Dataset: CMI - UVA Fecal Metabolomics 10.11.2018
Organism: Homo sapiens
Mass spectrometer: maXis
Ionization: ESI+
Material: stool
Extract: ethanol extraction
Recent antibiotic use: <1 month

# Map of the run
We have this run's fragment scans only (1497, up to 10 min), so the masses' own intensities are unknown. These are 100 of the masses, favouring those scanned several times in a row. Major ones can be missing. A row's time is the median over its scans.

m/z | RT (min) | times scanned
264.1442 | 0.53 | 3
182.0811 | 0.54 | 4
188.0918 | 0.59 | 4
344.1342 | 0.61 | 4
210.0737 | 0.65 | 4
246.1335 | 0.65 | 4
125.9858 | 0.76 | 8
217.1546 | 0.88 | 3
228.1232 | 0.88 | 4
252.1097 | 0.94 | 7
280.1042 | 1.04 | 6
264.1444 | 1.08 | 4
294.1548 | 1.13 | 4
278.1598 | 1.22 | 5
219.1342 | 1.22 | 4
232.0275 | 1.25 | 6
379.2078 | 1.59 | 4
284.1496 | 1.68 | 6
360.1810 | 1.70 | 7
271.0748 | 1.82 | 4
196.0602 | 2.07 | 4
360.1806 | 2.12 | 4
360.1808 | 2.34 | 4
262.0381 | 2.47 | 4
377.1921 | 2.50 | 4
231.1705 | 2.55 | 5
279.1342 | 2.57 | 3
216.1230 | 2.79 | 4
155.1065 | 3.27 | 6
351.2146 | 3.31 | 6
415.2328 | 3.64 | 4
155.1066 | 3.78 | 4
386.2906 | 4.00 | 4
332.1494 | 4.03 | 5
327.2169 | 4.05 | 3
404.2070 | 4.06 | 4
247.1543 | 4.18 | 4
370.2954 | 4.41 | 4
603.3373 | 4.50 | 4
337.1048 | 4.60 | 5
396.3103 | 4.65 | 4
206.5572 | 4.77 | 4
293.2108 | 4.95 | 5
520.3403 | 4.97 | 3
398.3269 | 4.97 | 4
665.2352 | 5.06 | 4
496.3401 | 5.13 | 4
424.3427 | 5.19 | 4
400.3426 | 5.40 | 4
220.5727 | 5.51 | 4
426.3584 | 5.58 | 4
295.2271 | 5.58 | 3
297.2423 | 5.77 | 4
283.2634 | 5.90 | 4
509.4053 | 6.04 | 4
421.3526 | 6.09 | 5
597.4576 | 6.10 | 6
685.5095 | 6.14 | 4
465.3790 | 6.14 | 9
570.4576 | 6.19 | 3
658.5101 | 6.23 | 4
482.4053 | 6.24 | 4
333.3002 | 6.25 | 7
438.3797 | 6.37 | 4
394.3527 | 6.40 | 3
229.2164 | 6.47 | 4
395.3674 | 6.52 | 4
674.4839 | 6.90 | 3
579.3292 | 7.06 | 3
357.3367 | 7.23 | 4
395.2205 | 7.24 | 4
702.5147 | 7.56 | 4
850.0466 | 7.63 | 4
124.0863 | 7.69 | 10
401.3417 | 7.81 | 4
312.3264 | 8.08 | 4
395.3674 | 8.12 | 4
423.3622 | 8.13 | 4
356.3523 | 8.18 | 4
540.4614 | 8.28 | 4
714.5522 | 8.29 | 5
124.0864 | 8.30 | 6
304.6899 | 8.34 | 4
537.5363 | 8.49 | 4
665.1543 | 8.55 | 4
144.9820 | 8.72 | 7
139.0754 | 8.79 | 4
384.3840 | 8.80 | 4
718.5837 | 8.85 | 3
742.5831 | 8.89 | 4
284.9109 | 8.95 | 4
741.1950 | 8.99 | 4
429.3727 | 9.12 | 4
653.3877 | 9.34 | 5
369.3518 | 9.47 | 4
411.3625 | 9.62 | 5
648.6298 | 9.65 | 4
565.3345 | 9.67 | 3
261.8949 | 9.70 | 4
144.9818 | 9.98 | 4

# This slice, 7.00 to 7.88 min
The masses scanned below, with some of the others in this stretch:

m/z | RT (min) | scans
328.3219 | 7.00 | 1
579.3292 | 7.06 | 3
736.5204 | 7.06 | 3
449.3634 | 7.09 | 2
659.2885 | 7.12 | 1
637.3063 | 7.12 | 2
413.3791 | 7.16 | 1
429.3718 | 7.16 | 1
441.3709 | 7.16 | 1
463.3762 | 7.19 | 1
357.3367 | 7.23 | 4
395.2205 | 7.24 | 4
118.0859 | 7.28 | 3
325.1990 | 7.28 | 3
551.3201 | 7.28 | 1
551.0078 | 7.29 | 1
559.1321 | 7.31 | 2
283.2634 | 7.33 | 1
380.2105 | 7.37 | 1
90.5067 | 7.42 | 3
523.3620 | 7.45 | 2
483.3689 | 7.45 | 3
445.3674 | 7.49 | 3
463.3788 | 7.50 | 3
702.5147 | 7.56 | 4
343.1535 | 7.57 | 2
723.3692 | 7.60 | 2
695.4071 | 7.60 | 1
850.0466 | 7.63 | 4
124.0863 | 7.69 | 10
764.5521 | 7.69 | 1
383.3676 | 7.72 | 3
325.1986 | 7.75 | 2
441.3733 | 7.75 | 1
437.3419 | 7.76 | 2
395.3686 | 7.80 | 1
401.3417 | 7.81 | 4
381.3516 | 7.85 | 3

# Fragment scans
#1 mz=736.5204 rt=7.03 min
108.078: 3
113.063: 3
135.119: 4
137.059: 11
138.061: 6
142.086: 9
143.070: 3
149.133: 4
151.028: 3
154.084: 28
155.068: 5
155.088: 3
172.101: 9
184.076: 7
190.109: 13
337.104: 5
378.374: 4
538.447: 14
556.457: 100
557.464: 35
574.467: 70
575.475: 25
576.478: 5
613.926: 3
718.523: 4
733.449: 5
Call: Losses from the precursor: C6H10O5 to 574.467, C6H12O6 to 556.457. Small ions: 142.086 C7H12NO2+. No confident formula. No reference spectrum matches.

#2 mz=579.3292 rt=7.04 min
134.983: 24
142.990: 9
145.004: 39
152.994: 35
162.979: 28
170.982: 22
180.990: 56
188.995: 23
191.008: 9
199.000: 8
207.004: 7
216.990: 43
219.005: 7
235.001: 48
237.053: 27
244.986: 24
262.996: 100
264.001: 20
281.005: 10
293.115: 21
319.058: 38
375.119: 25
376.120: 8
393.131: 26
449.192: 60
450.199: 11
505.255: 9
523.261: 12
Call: Ion formula probably C28H52O10P+.
Annotated peaks:
134.983: C3H4O4P+
142.990: C5H4O3P+
145.004: C5H6O3P+
152.994: C3H6O5P+
162.979: C4H4O5P+
180.990: C4H6O6P+
188.995: C6H6O5P+
199.000: C4H8O7P+
216.990: C7H6O6P+
219.005: C7H8O6P+
235.001: C7H8O7P+
237.053: C8H14O6P+
262.996: C8H8O8P+
281.005: C8H10O9P+
293.115: C12H22O6P+
393.131: C16H26O9P+
449.192: C20H34O9P+
450.199: C20H35O9P+•
505.255: C24H42O9P+ loss of C4H10O

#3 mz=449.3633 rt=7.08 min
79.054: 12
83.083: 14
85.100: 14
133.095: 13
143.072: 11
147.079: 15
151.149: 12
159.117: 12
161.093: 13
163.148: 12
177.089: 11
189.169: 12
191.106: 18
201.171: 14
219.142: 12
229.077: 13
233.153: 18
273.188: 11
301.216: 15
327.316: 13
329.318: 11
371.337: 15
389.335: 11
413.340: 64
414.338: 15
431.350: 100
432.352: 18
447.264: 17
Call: Ion formula probably C28H49O4+.
Annotated peaks:
79.054: C6H7+
85.100: C6H13+
147.079: C10H11O+
151.149: C11H19+
159.117: C12H15+
163.148: C12H19+
191.106: C12H15O2+
233.153: C15H21O2+
413.340: C28H45O2+ loss of 2 H2O
431.350: C28H47O3+ loss of H2O

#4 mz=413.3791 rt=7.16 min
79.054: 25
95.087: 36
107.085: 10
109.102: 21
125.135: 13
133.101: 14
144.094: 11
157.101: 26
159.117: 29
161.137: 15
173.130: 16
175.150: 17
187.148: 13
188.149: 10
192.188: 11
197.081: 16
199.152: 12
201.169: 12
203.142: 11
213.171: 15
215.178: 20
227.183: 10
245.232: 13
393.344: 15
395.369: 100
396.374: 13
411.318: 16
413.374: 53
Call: Losses from the precursor: H2O to 395.369. Small ions: 159.117 C12H15+, 157.101 C12H13+, 133.101 C10H13+, 107.085 C8H11+, 79.054 C6H7+. No confident formula. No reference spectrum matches.

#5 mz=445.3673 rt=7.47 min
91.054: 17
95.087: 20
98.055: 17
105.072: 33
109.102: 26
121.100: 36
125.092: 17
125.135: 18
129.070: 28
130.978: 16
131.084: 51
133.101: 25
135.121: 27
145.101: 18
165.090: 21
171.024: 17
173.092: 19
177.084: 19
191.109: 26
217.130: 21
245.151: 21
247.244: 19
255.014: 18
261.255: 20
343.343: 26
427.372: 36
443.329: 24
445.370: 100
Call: Ion formula probably C29H49O3+. Some main peaks are unassigned, so the spectrum may be mixed.

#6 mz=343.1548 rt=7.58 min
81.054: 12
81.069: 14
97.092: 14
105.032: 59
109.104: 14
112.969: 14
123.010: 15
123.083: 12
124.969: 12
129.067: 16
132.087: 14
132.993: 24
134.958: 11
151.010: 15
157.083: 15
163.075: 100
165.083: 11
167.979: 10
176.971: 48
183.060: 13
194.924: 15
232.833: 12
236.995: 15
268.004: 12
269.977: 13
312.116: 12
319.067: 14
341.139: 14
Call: The ion is C20H23O5+. This scan alone may not settle the call. Some main peaks are unassigned, so the spectrum may be mixed.

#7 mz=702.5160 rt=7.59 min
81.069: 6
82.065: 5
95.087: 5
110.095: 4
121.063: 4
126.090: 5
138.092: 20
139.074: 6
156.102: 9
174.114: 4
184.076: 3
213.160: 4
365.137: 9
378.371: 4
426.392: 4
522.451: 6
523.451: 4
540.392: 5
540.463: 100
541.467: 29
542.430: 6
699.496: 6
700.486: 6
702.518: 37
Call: A weak lead: HexCer 32:2;O4, C38H71NO10, [M+H]+.
Annotated peaks:
81.069: C6H9+
82.065: C5H8N+
138.092: C8H12NO+
156.102: C8H14NO2+
522.451: C32H60NO4+
523.451: C36H59O2+
540.463: C32H62NO5+
702.518: C38H72NO10+ (precursor)

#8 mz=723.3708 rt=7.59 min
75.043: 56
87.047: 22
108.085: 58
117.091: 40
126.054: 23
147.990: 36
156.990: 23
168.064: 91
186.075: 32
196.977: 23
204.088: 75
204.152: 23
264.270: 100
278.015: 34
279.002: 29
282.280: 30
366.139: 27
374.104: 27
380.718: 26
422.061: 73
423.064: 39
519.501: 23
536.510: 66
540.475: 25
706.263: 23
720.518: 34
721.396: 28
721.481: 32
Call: Small ions: 126.054 C6H8NO2+, 117.091 C6H13O2+. No confident formula. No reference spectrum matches.

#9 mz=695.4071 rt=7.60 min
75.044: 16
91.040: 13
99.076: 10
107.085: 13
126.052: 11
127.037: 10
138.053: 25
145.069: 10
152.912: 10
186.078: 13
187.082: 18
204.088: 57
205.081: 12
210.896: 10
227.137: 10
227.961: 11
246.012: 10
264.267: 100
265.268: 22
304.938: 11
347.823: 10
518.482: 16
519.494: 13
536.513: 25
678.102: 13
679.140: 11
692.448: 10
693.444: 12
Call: Small ions: 75.044 C3H7O2+. No confident formula. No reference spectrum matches.

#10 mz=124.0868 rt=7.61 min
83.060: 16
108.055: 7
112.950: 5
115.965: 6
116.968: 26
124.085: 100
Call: Ion formula probably C6H10N3+.

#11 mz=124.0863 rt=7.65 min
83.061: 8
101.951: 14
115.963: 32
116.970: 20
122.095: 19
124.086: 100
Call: Likely inorganic or metal-containing ion. This scan alone may not settle the call.

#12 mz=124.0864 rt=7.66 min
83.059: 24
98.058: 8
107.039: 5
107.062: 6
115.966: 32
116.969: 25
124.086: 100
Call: Ion formula probably C6H10N3+. This scan alone may not settle the call.

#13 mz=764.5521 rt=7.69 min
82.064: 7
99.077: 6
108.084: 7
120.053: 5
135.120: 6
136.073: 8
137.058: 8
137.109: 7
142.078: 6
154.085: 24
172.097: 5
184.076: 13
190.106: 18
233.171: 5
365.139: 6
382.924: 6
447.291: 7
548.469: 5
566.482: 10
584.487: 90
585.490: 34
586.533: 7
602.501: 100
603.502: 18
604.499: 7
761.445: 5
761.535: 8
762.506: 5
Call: Losses from the precursor: C6H12O6 to 584.487. Small ions: 172.097 C8H14NO3+. No confident formula. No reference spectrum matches.

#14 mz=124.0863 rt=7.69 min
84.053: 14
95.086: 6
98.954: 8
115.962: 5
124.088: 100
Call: Likely inorganic or metal-containing ion. This scan alone may not settle the call.

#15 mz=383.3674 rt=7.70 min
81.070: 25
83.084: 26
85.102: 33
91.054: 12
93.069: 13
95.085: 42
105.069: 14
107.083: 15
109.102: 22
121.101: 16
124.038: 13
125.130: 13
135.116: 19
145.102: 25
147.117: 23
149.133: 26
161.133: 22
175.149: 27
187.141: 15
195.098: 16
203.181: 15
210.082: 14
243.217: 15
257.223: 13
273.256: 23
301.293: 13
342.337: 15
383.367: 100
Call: The ion is C28H47+.
Candidates, with the chance of each:
Campesterol, CC(C)C(C)CCC(C)C1CCC2C3CC=C4CC(O)CCC4(C)C3CCC12C as [M+H-H2O]+: 0.33
CC1CCC2(C)C(=CCC3C4CCC(C(C)C=CC(C)C(C)C)C4CCC32)C1 as [M+H]+: 0.06
CC1=CC2=CCC3C(CCC4(C)C(C(C)CCCC(C)C)CCC34)C2(C)CC1 as [M+H]+: 0.06
CC(C)C(C)CCC(C)C1CCC2C3CC=C4CC=CCC4(C)C3CCC12C as [M+H]+: 0.06
none of these: 0.49
Annotated peaks:
81.070: C6H9+
83.084: C6H11+
85.102: C6H13+
91.054: C7H7+
93.069: C7H9+
95.085: C7H11+
105.069: C8H9+
109.102: C8H13+
121.101: C9H13+
135.116: C10H15+
145.102: C11H13+
147.117: C11H15+
149.133: C11H17+
161.133: C12H17+
175.149: C13H19+
383.367: C28H47+ (precursor)

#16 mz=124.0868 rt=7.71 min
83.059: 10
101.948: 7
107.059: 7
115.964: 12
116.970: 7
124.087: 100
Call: The ion is C6H10N3+. This scan alone may not settle the call.

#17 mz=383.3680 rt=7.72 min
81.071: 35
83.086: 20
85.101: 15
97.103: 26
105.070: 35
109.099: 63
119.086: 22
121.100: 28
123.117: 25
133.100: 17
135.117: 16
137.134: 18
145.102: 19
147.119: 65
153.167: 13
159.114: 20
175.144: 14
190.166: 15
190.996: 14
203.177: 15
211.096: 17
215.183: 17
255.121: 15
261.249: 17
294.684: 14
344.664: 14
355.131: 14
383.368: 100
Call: Ion formula probably C28H47+. Some main peaks are unassigned, so the spectrum may be mixed.

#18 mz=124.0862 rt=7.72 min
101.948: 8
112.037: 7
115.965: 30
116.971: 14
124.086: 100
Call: Likely inorganic or metal-containing ion.

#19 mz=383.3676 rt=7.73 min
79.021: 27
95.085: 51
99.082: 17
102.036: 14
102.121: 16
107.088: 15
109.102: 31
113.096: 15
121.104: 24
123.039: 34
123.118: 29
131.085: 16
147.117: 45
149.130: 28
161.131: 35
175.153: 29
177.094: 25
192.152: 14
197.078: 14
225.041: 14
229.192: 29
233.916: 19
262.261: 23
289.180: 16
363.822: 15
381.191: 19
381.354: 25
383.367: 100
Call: Ion formula probably C28H47+. This scan alone may not settle the call. Some main peaks are unassigned, so the spectrum may be mixed.

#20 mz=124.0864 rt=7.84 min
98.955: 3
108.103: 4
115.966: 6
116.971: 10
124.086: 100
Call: The ion is C6H10N3+. This scan alone may not settle the call.

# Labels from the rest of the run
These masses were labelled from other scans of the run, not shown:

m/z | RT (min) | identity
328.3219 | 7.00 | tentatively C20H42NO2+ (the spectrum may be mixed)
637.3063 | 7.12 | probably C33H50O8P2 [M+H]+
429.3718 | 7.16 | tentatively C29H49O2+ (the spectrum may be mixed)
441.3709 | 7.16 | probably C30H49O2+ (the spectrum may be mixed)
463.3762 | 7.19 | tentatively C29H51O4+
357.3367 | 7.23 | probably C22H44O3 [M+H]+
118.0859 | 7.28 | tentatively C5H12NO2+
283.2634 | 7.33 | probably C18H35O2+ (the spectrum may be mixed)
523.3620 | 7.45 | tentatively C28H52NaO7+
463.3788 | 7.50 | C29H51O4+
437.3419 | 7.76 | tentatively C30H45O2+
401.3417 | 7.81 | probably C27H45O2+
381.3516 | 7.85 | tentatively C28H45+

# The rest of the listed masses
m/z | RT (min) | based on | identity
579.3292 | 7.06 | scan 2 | tentatively C28H52O10P+
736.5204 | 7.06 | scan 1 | not assigned
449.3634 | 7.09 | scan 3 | tentatively C28H49O4+
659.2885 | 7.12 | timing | probably [M+Na]+ of the molecule that gives 637.3063 (C33H50O8P2)
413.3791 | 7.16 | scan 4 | not assigned
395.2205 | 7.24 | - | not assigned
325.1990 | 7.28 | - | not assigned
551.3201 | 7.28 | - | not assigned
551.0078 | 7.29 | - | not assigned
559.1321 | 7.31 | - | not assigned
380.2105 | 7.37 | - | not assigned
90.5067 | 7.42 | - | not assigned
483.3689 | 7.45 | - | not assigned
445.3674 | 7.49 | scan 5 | tentatively C29H49O3+ (the spectrum may be mixed)
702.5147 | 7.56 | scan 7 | tentatively HexCer 32:2;O4, C38H71NO10 [M+H]+
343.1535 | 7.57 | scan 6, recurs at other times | probably C20H23O5+ (the spectrum may be mixed) (perhaps background, or a peak's tail)
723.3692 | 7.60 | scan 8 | not assigned
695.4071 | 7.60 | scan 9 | not assigned
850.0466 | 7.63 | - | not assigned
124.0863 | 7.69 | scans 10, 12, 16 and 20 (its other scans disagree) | tentatively C6H10N3+
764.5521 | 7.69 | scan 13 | not assigned
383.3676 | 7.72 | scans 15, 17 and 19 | C28H47+
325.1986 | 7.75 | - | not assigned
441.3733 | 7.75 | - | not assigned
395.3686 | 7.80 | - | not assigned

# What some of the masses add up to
- At 7.12 min, 2 masses probably come from one molecule, C33H50O8P2: 637.3063 [M+H]+ and 659.2885 [M+Na]+.